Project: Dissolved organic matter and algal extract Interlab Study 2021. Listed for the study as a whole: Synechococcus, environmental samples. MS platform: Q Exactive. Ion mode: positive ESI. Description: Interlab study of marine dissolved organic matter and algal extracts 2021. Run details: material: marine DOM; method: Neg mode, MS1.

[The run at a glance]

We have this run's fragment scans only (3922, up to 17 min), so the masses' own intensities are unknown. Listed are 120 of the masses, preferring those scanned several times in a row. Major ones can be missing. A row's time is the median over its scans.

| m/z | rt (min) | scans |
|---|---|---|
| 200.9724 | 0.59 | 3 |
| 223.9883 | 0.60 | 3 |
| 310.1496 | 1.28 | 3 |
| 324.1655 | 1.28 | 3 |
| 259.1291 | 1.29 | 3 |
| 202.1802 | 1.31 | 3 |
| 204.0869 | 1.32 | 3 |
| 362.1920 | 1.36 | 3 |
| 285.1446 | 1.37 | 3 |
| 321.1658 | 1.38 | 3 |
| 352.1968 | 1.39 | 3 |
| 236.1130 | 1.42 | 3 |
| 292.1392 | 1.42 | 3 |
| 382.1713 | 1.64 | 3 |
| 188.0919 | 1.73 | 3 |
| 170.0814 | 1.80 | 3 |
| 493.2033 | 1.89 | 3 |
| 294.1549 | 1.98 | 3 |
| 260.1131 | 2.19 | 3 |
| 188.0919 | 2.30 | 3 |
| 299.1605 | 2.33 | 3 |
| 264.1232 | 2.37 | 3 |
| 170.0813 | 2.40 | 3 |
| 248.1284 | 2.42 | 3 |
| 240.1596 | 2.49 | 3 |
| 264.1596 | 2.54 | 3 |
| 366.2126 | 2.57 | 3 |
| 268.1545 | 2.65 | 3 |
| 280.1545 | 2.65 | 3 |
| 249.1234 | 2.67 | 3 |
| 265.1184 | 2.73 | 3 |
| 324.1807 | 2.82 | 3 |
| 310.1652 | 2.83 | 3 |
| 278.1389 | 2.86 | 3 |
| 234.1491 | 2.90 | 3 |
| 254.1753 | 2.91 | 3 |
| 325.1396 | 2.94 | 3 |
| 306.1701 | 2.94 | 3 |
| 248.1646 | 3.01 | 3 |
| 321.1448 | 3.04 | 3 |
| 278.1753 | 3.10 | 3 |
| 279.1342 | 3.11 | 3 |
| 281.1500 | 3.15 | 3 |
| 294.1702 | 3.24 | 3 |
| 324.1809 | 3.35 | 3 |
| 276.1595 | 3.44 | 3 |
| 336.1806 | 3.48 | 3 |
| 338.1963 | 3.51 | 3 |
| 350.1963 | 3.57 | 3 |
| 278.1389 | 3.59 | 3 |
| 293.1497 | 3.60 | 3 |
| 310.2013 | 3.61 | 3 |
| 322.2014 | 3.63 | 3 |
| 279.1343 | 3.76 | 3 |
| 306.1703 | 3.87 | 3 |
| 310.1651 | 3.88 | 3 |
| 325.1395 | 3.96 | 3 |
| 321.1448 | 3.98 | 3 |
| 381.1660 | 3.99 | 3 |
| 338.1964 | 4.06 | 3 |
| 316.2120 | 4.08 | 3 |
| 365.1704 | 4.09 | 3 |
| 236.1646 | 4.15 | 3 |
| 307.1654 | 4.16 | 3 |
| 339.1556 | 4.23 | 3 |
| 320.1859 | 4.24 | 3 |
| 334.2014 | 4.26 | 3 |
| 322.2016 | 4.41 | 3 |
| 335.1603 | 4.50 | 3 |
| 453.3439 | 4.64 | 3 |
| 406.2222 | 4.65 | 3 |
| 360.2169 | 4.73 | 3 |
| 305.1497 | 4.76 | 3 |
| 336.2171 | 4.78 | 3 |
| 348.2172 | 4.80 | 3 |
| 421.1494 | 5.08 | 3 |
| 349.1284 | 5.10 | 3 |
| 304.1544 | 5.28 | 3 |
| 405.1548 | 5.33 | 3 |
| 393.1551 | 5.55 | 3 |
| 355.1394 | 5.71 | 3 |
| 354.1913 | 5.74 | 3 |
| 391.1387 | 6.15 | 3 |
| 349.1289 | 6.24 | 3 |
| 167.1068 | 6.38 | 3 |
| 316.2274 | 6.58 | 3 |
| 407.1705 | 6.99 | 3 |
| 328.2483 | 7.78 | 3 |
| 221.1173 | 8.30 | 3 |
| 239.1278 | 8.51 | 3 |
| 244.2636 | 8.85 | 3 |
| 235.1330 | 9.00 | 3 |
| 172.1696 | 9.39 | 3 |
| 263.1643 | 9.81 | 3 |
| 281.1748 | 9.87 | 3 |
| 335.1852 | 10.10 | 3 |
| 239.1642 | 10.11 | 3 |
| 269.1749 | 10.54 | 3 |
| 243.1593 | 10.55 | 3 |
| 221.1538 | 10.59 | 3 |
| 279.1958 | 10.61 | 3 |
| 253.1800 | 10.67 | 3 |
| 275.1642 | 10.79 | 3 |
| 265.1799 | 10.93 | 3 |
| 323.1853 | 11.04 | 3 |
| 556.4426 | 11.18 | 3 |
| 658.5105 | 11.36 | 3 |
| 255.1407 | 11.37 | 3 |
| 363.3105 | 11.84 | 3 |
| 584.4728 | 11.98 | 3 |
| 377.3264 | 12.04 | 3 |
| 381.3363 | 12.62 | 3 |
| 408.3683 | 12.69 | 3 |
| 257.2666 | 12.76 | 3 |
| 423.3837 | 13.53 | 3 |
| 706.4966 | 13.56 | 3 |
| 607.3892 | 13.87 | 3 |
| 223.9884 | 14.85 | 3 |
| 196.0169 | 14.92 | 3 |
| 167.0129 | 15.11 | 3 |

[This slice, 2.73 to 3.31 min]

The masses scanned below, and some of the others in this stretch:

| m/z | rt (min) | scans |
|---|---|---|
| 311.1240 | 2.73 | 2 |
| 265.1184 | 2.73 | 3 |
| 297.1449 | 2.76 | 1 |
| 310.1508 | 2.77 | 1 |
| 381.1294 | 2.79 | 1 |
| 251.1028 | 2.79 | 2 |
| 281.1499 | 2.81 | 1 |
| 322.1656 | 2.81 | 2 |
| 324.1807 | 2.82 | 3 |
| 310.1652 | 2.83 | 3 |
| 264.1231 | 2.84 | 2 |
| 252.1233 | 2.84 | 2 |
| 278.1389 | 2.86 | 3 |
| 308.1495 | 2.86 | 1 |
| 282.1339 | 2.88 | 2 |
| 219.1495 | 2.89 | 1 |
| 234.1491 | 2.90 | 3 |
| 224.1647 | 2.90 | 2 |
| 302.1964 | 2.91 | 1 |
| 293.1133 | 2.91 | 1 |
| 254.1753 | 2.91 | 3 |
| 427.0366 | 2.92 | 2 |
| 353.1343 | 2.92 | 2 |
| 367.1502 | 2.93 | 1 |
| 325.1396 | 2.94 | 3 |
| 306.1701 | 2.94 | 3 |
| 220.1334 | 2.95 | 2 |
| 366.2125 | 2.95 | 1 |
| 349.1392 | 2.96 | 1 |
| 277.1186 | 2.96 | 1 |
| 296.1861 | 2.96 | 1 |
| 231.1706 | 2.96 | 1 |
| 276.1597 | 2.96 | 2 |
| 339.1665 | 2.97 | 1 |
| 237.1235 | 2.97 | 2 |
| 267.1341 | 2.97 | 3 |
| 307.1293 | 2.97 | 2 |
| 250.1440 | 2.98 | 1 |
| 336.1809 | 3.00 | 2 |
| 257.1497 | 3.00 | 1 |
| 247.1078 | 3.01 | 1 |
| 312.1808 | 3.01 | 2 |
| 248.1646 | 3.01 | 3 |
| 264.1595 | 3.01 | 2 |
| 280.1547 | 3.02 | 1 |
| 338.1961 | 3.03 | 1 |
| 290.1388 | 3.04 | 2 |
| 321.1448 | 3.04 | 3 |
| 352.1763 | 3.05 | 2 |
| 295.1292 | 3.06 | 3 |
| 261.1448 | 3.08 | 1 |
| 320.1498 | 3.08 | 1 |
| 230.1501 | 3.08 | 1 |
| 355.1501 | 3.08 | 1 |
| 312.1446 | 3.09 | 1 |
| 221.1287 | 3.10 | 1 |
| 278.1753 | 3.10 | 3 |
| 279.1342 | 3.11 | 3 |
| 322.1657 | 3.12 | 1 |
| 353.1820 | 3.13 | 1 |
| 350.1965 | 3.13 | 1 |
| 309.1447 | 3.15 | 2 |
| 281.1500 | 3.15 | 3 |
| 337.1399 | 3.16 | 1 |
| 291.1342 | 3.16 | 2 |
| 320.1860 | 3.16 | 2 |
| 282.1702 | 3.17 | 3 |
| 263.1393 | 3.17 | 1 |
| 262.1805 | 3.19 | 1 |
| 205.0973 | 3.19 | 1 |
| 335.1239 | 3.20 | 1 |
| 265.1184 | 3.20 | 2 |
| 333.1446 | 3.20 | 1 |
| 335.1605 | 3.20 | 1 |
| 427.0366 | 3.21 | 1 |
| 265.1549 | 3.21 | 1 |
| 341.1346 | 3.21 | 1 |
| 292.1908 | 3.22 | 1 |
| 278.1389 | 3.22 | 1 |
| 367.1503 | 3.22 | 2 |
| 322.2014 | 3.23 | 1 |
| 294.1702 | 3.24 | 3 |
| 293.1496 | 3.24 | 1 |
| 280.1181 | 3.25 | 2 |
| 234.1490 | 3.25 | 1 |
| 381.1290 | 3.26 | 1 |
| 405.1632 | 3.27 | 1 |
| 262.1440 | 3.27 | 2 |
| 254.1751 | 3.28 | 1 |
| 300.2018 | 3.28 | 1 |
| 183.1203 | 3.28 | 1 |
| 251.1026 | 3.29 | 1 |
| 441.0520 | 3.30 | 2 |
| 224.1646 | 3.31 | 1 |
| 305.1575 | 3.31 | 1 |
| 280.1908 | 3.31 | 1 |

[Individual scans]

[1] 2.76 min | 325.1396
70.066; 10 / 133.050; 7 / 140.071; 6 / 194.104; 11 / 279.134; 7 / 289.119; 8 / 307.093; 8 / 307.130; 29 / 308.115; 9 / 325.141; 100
Ion formula C15H21N2O6+; adduct and structure open. Estimated probability 0.98.
Chance of each structure for C15H20N2O6 [M+H]+: NC(CCCCNC1=CC(=O)C(=O)C=C1CCC(=O)O)C(=O)O, p=0.06; CC(C)CC(N=CC=C1C=C(C(=O)O)NC(C(=O)O)C1)C(=O)O, p=0.04; not listed, p=0.90
Peak assignments: 325.141: precursor; 308.115: C15H18NO6+ loss of NH3; 307.130: C15H19N2O5+ loss of H2O; 289.119: C15H17N2O4+ loss of 2 H2O; 279.134: C14H19N2O4+ loss of CH2O2; 194.104: C7H16NO5+; 140.071: C7H10NO2+; 133.050: C5H9O4+; 70.066: C4H8N+

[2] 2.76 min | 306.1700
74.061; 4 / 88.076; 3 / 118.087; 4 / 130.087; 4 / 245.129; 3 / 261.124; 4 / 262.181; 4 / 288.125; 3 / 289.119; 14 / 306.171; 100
Ion formula probably C17H24NO4+. A better scan would help confirm this. Estimated probability 0.69.
Chance of each structure for C17H23NO4 [M+H]+: stemoninoamide, CCC1C2C(CCCN3C(=O)CCC23)OC12C=C(C)C(=O)O2, p=0.04; CCC(CNC(=O)C1CCC1C(=O)O)Oc1ccccc1C, p=0.03; CCC(CNC(=O)C1CCC1C(=O)O)Oc1cccc(C)c1, p=0.03; not listed, p=0.90
Peak assignments: 306.171: precursor; 262.181: C16H24NO2+ loss of CO2; 130.087: C6H12NO2+; 118.087: C5H12NO2+; 88.076: C4H10NO+; 74.061: C3H8NO+

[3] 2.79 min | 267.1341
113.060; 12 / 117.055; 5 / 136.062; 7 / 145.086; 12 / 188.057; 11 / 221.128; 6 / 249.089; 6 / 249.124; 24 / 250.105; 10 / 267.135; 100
C13H19N2O4+; most likely C13H18N2O4 as [M+H]+. No structure assigned. Estimated probability 0.84.
Peak assignments: 267.135: precursor; 249.124: C13H17N2O3+ loss of H2O; 221.128: C12H17N2O2+ loss of CH2O2; 145.086: C7H13O3+; 117.055: C5H9O3+; 113.060: C6H9O2+

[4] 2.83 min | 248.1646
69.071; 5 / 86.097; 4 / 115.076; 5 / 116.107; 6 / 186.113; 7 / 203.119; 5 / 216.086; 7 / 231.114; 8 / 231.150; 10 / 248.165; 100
Ion formula probably C15H22NO2+.

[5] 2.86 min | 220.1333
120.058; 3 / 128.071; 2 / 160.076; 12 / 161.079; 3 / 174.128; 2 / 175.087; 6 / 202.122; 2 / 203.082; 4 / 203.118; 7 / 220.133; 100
C13H18NO2+; most likely C13H17NO2 as [M+H]+. No structure assigned.

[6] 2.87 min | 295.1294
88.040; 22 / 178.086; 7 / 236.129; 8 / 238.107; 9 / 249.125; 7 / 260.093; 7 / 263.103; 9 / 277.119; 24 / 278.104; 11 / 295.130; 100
Ion formula C14H19N2O5+; adduct and structure open. Estimated probability 0.99.
Peak assignments: 295.130: precursor; 278.104: C14H16NO5+ loss of NH3; 277.119: C14H17N2O4+ loss of H2O; 263.103: C13H15N2O4+ loss of CH4O; 260.093: C14H14NO4+ loss of H2O + NH3; 249.125: C13H17N2O3+ loss of CH2O2; 236.129: C13H18NO3+ loss of CHNO2; 178.086: C10H12NO2+; 88.040: C3H6NO2+

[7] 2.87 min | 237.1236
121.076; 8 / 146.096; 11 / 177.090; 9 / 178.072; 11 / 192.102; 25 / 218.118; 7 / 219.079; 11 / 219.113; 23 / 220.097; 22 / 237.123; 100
Ion formula C12H17N2O3+; adduct and structure open. Estimated probability 0.99.
Peak assignments: 237.123: precursor; 220.097: C12H14NO3+ loss of NH3; 219.113: C12H15N2O2+ loss of H2O; 192.102: C11H14NO2+ loss of CH3NO; 146.096: C10H12N+ loss of C2H5NO3; 121.076: C7H9N2+

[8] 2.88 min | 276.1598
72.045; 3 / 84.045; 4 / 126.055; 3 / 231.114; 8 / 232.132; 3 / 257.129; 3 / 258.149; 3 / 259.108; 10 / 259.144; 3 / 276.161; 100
Ion formula probably C16H22NO3+. Estimated probability 0.68.
Peak assignments: 276.161: precursor; 258.149: C16H20NO2+ loss of H2O; 126.055: C6H8NO2+; 84.045: C4H6NO+; 72.045: C3H6NO+

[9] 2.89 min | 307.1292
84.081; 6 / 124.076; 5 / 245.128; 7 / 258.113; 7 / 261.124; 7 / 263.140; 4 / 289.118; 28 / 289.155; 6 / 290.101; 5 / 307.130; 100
Ion formula C15H19N2O5+; adduct and structure open. Estimated probability 0.96.
Peak assignments: 307.130: precursor; 289.118: C15H17N2O4+ loss of H2O; 263.140: C14H19N2O3+ loss of CO2; 261.124: C14H17N2O3+ loss of CH2O2; 124.076: C7H10NO+; 84.081: C5H10N+

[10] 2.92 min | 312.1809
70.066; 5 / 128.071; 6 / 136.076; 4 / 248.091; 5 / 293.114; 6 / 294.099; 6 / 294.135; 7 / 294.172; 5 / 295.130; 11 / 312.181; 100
Ion formula probably C16H26NO5+. Another ion of the same compound would help confirm this.

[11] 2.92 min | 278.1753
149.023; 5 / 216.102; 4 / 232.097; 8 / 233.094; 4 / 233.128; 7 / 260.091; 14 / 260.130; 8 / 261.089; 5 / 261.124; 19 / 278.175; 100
Ion formula probably C16H24NO3+.

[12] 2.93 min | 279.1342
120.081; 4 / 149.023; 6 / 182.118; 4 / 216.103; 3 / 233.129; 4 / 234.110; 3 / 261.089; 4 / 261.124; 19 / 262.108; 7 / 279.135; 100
Ion formula C14H19N2O4+; adduct and structure open. Estimated probability 0.97.
Peak assignments: 279.135: precursor; 262.108: C14H16NO4+ loss of NH3; 261.124: C14H17N2O3+ loss of H2O; 233.129: C13H17N2O2+ loss of CH2O2; 216.103: C13H14NO2+ loss of CH5NO2; 182.118: C10H16NO2+ loss of C4H3NO2; 149.023: C8H5O3+; 120.081: C8H10N+

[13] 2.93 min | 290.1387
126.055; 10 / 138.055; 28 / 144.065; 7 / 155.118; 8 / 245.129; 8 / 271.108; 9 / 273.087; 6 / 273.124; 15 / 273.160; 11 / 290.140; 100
Ion formula C16H20NO4+; adduct and structure open. Estimated probability 0.98.
Peak assignments: 290.140: precursor; 144.065: C6H10NO3+; 138.055: C7H8NO2+; 126.055: C6H8NO2+

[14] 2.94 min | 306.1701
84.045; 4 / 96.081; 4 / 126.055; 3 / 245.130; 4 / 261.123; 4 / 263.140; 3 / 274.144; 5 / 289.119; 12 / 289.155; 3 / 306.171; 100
Ion formula probably C17H24NO4+. A better scan would help confirm this. Estimated probability 0.79.
Peak assignments: 306.171: precursor; 274.144: C16H20NO3+ loss of CH4O; 126.055: C6H8NO2+; 96.081: C6H10N+; 84.045: C4H6NO+

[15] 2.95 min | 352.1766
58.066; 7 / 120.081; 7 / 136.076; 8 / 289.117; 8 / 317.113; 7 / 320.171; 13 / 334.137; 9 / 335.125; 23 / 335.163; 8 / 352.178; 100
Small ions: 120.081 C8H10N+. Possible markers: 120.081 (phenylalanine immonium). Formula: undetermined. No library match.

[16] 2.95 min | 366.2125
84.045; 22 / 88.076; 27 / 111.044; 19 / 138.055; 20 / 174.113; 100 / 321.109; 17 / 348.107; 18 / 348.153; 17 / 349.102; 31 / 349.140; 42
C16H32NO8+; most likely C16H31NO8 as [M+H]+. No structure assigned. Estimated probability 0.84.
Peak assignments: 174.113: C8H16NO3+; 138.055: C7H8NO2+; 111.044: C6H7O2+; 88.076: C4H10NO+; 84.045: C4H6NO+

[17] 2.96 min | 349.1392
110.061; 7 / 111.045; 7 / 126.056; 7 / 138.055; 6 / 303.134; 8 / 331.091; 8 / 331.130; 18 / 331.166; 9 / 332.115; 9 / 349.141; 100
Ion formula probably C17H21N2O6+. A better scan would help confirm this. Estimated probability 0.86.
Peak assignments: 349.141: precursor; 332.115: C17H18NO6+ loss of NH3; 331.130: C17H19N2O5+ loss of H2O; 303.134: C16H19N2O4+ loss of CH2O2; 138.055: C7H8NO2+; 126.056: C6H8NO2+; 111.045: C6H7O2+; 110.061: C6H8NO+

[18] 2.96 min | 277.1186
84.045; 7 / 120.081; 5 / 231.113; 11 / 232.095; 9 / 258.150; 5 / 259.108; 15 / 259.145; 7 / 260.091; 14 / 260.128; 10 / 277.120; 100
Ion formula C14H17N2O4+; adduct and structure open. Estimated probability 1.00.
Peak assignments: 277.120: precursor; 259.108: C14H15N2O3+ loss of H2O; 231.113: C13H15N2O2+ loss of CH2O2; 120.081: C8H10N+; 84.045: C4H6NO+

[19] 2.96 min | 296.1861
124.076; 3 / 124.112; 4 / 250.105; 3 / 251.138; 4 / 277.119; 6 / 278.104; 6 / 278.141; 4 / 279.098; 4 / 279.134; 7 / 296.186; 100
Ion formula probably C16H26NO4+. Another ion of the same compound would help confirm this.

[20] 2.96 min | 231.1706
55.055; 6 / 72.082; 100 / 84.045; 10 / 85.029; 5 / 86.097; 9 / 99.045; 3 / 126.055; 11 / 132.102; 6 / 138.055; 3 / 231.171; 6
C11H23N2O3+; most likely C11H22N2O3 as [M+H]+. No structure assigned. Estimated probability 0.96. Class: Carboxylic acids and derivatives.
Peak assignments: 231.171: precursor; 132.102: C6H14NO2+ loss of C5H9NO; 126.055: C6H8NO2+; 86.097: C5H12N+; 85.029: C4H5O2+; 84.045: C4H6NO+; 72.082: C4H10N+; 55.055: C4H7+

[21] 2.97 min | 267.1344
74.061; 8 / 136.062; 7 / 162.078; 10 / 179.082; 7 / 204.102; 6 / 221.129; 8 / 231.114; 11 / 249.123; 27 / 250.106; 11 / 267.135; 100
Ion formula probably C13H19N2O4+. Estimated probability 0.86.
Peak assignments: 267.135: precursor; 249.123: C13H17N2O3+ loss of H2O; 231.114: C13H15N2O2+ loss of 2 H2O; 221.129: C12H17N2O2+ loss of CH2O2; 204.102: C12H14NO2+ loss of CH5NO2; 179.082: C9H11N2O2+ loss of C4H8O2; 136.062: C4H10NO4+; 74.061: C3H8NO+

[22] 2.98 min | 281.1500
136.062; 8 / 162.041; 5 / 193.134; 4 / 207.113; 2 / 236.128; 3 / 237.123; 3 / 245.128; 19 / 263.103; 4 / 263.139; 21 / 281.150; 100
Ion formula probably C14H21N2O4+.

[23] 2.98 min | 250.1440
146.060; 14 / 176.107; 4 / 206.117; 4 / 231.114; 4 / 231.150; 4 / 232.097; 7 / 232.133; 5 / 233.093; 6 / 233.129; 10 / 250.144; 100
Ion formula C14H20NO3+; adduct and structure open.

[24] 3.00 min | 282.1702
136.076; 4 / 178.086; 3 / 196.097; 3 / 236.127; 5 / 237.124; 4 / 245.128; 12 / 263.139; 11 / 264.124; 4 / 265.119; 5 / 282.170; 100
Ion formula probably C15H24NO4+.

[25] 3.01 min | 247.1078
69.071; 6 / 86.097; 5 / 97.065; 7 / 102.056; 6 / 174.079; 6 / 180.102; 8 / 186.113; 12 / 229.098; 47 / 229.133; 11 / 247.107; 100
Neutral losses: H2O to 229.098. Ranked ion formulas (unconfirmed): C13H15N2O3+ 0.96. Top candidate: [M+H]+ of C13H14N2O3. If C13H15N2O3+: fragment formulas: 229.098 C13H13N2O2+, 180.102 C10H14NO2+, 102.056 C4H8NO2+, 97.065 C6H9O+, 69.071 C5H9+. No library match.

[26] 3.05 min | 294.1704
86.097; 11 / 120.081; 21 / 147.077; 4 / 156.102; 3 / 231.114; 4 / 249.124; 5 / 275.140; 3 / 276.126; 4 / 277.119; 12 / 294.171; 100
Ion formula C16H24NO4+; adduct and structure open. Estimated probability 0.92.
Peak assignments: 294.171: precursor; 156.102: C8H14NO2+; 120.081: C8H10N+; 86.097: C5H12N+

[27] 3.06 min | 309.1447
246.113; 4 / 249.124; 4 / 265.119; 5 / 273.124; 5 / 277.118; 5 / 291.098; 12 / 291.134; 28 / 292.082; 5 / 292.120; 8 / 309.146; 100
Ion formula C15H21N2O5+; adduct and structure open. Estimated probability 0.99.
Peak assignments: 309.146: precursor; 291.134: C15H19N2O4+ loss of H2O; 277.118: C14H17N2O4+ loss of CH4O; 273.124: C15H17N2O3+ loss of 2 H2O; 265.119: C13H17N2O4+ loss of C2H4O; 249.124: C13H17N2O3+ loss of C2H4O2; 246.113: C14H16NO3+ loss of CH5NO2

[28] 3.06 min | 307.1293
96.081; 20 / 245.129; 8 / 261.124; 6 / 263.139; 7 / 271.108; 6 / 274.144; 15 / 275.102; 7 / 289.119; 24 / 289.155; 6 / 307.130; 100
Ion formula C15H19N2O5+; adduct and structure open. Estimated probability 0.97.
Peak assignments: 307.130: precursor; 289.119: C15H17N2O4+ loss of H2O; 271.108: C15H15N2O3+ loss of 2 H2O; 263.139: C14H19N2O3+ loss of CO2; 261.124: C14H17N2O3+ loss of CH2O2; 245.129: C14H17N2O2+ loss of CH2O3; 96.081: C6H10N+

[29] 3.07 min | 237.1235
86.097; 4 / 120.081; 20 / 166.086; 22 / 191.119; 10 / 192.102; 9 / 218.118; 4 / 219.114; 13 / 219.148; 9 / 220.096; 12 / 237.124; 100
Ion formula C12H17N2O3+; adduct and structure open. Estimated probability 1.00.
Peak assignments: 237.124: precursor; 219.114: C12H15N2O2+ loss of H2O; 192.102: C11H14NO2+ loss of CH3NO; 191.119: C11H15N2O+ loss of CH2O2; 166.086: C9H12NO2+ loss of C3H5NO; 120.081: C8H10N+; 86.097: C5H12N+

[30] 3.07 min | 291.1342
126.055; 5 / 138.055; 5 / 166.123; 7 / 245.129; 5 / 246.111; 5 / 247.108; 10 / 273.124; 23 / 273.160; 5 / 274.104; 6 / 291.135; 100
Ion formula C15H19N2O4+; adduct and structure open. Estimated probability 0.95.
Peak assignments: 291.135: precursor; 273.124: C15H17N2O3+ loss of H2O; 247.108: C13H15N2O3+ loss of C2H4O; 245.129: C14H17N2O2+ loss of CH2O2; 166.123: C10H16NO+; 138.055: C7H8NO2+; 126.055: C6H8NO2+

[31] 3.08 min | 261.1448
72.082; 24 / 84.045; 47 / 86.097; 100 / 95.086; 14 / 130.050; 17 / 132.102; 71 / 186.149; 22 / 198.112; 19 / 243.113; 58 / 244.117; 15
C11H21N2O5+; most likely C11H20N2O5 as [M+H]+. No structure assigned. Estimated probability 0.94. Class: Carboxylic acids and derivatives.
Peak assignments: 198.112: C10H16NO3+ loss of CH5NO2; 186.149: C10H20NO2+ loss of CHNO3; 132.102: C6H14NO2+; 130.050: C5H8NO3+; 95.086: C7H11+; 86.097: C5H12N+; 84.045: C4H6NO+; 72.082: C4H10N+

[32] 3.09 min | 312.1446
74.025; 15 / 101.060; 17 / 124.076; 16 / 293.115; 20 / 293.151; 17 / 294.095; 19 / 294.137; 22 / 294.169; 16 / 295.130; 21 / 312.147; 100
C15H22NO6+; most likely C15H21NO6 as [M+H]+. No structure assigned. Estimated probability 0.77.
Chance of each structure for C15H21NO6 [M+H]+: Domoic acid, CC(=CC=CC(C)C(=O)O)C1CNC(C(=O)O)C1CC(=O)O, p=0.10; not listed, p=0.90
Peak assignments: 312.147: precursor; 124.076: C7H10NO+; 101.060: C5H9O2+; 74.025: C2H4NO2+

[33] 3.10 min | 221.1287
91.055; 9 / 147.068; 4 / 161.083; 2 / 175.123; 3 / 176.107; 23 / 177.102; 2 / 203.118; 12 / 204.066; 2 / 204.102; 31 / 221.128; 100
Ion formula C12H17N2O2+; adduct and structure open. Estimated probability 1.00.
Peak assignments: 221.128: precursor; 204.102: C12H14NO2+ loss of NH3; 203.118: C12H15N2O+ loss of H2O; 177.102: C10H13N2O+ loss of C2H4O; 176.107: C11H14NO+ loss of CH3NO; 175.123: C11H15N2+ loss of CH2O2; 147.068: C9H9NO+•; 91.055: C7H7+

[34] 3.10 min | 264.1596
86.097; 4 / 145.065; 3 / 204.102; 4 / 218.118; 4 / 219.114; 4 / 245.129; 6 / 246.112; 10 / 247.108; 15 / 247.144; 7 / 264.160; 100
Ion formula C15H22NO3+; adduct and structure open. A better scan would help confirm this.

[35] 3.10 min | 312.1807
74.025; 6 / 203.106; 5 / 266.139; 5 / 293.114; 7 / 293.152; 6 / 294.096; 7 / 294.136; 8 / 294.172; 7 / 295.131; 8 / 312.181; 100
Ion formula probably C16H26NO5+. Another ion of the same compound would help confirm this.

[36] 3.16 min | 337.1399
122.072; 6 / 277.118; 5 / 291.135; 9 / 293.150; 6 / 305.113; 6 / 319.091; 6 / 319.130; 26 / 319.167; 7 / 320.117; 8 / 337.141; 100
Ion formula C16H21N2O6+; adduct and structure open. Estimated probability 0.99.
Peak assignments: 337.141: precursor; 319.130: C16H19N2O5+ loss of H2O; 293.150: C15H21N2O4+ loss of CO2; 291.135: C15H19N2O4+ loss of CH2O2

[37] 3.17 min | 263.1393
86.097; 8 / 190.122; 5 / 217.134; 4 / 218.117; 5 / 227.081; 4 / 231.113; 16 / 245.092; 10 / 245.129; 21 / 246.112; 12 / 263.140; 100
Ion formula C14H19N2O3+; adduct and structure open. Estimated probability 0.99.
Peak assignments: 263.140: precursor; 245.129: C14H17N2O2+ loss of H2O; 231.113: C13H15N2O2+ loss of CH4O; 218.117: C13H16NO2+ loss of CH3NO; 217.134: C13H17N2O+ loss of CH2O2; 190.122: C12H16NO+ loss of C2H3NO2; 86.097: C5H12N+

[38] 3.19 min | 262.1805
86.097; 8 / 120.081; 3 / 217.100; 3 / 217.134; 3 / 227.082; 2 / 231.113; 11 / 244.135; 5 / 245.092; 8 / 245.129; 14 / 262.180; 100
Ion formula probably C16H24NO2+.

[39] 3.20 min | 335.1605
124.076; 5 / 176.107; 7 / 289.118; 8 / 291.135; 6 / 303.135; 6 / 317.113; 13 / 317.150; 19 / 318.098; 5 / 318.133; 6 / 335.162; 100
Ion formula C17H23N2O5+; adduct and structure open. Estimated probability 0.99.
Peak assignments: 335.162: precursor; 317.150: C17H21N2O4+ loss of H2O; 303.135: C16H19N2O4+ loss of CH4O; 291.135: C15H19N2O4+ loss of C2H4O; 176.107: C11H14NO+; 124.076: C7H10NO+

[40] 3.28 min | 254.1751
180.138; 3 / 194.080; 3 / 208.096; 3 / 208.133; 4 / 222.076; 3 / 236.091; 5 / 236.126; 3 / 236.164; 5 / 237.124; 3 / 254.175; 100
Ion formula probably C14H24NO3+.

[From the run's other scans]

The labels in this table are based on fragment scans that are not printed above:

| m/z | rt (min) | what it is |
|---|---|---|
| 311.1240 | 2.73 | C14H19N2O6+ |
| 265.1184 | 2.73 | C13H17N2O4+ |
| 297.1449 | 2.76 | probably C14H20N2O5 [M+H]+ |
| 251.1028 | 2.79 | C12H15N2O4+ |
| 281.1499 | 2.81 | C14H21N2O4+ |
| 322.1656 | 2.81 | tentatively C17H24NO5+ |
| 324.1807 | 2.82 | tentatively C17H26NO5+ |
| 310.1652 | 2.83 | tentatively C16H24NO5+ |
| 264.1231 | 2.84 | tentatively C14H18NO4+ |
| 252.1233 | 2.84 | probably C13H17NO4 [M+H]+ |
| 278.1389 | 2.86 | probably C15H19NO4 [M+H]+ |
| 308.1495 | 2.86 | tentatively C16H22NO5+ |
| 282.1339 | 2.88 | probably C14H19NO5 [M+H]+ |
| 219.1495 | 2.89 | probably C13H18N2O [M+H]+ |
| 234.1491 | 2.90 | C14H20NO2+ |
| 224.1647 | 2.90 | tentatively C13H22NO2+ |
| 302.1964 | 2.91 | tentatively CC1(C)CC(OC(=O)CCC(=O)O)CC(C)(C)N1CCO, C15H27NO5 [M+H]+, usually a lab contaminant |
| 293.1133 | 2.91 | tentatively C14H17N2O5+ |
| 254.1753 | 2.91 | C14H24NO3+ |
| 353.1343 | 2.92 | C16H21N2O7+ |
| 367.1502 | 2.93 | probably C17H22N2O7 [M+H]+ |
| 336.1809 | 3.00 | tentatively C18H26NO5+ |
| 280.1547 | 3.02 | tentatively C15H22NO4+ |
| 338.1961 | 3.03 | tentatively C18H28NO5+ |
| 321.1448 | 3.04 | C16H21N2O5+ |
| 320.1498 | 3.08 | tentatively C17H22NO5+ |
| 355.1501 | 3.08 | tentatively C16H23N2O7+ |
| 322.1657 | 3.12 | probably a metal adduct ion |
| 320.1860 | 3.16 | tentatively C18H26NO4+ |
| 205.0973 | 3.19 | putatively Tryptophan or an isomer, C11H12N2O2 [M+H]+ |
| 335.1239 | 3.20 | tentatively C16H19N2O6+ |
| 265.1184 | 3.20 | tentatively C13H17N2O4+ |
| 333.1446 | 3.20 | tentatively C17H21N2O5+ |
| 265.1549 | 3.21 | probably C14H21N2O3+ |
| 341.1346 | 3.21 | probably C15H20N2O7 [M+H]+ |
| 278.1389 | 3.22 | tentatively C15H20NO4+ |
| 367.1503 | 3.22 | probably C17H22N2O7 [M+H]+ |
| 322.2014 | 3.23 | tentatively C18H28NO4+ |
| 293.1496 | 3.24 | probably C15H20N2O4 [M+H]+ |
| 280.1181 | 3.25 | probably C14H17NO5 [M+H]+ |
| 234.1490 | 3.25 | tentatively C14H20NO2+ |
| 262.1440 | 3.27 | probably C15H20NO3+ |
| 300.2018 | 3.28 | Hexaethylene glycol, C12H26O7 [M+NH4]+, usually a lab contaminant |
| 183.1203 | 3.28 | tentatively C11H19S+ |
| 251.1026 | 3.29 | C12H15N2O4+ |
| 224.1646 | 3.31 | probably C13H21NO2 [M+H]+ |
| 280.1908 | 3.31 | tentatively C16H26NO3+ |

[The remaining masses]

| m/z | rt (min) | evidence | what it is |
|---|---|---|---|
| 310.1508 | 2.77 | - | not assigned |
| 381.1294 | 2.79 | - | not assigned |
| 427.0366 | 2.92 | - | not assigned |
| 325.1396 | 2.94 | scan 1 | C15H21N2O6+ |
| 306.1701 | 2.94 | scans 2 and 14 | tentatively C17H24NO4+ |
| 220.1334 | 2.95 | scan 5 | probably C13H17NO2 [M+H]+ |
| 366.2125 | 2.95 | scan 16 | probably C16H31NO8 [M+H]+ |
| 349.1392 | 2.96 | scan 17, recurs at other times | tentatively C17H21N2O6+ (perhaps background, or a peak's tail) |
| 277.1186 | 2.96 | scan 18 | C14H17N2O4+ |
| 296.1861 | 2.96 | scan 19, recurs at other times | tentatively C16H26NO4+ (perhaps background, or a peak's tail) |
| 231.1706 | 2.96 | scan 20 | probably C11H22N2O3 [M+H]+ |
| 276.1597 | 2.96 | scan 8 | tentatively C16H22NO3+ |
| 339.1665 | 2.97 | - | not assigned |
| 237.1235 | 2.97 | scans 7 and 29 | C12H17N2O3+ |
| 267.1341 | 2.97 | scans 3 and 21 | probably C13H18N2O4 [M+H]+ |
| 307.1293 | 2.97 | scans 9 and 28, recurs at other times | C15H19N2O5+ (perhaps background, or a peak's tail) |
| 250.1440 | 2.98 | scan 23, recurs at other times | probably C14H20NO3+ (perhaps background, or a peak's tail) |
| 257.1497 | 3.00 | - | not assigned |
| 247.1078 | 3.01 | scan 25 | not assigned |
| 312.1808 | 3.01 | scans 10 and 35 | tentatively C16H26NO5+ |
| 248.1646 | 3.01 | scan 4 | tentatively C15H22NO2+ |
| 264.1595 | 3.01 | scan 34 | probably C15H22NO3+ |
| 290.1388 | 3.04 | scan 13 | C16H20NO4+ |
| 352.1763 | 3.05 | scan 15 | not assigned |
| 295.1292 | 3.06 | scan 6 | C14H19N2O5+ |
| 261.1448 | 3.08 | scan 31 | probably C11H20N2O5 [M+H]+ |
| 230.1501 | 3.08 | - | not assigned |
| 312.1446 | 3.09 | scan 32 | probably C15H21NO6 [M+H]+ |
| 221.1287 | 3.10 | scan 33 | C12H17N2O2+ |
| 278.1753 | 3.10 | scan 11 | tentatively C16H24NO3+ |
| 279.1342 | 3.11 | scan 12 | C14H19N2O4+ |
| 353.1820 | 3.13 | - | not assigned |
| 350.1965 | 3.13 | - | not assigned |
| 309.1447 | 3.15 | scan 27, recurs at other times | C15H21N2O5+ (perhaps background, or a peak's tail) |
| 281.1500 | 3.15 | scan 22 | tentatively C14H21N2O4+ |
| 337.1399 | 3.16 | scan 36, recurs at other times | C16H21N2O6+ (perhaps background, or a peak's tail) |
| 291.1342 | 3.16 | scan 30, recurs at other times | C15H19N2O4+ (perhaps background, or a peak's tail) |
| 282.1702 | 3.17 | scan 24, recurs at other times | tentatively C15H24NO4+ (perhaps background, or a peak's tail) |
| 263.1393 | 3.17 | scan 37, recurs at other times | C14H19N2O3+ (perhaps background, or a peak's tail) |
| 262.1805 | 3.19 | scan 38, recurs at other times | tentatively C16H24NO2+ (perhaps background, or a peak's tail) |
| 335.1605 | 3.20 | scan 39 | C17H23N2O5+ |
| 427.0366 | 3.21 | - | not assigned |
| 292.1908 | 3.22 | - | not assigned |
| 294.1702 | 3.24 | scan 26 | C16H24NO4+ |
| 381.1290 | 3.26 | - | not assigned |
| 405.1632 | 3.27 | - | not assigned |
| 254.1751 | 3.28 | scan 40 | tentatively C14H24NO3+ |
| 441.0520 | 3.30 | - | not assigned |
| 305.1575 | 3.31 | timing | probably [M+Na]+ of the molecule that gives 300.2018 (Hexaethylene glycol), usually a lab contaminant |

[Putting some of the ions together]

- At 3.28 min, 2 masses probably come from one molecule, Hexaethylene glycol (C12H26O7), usually a lab contaminant: 300.2018 [M+NH4]+ and 305.1575 [M+Na]+.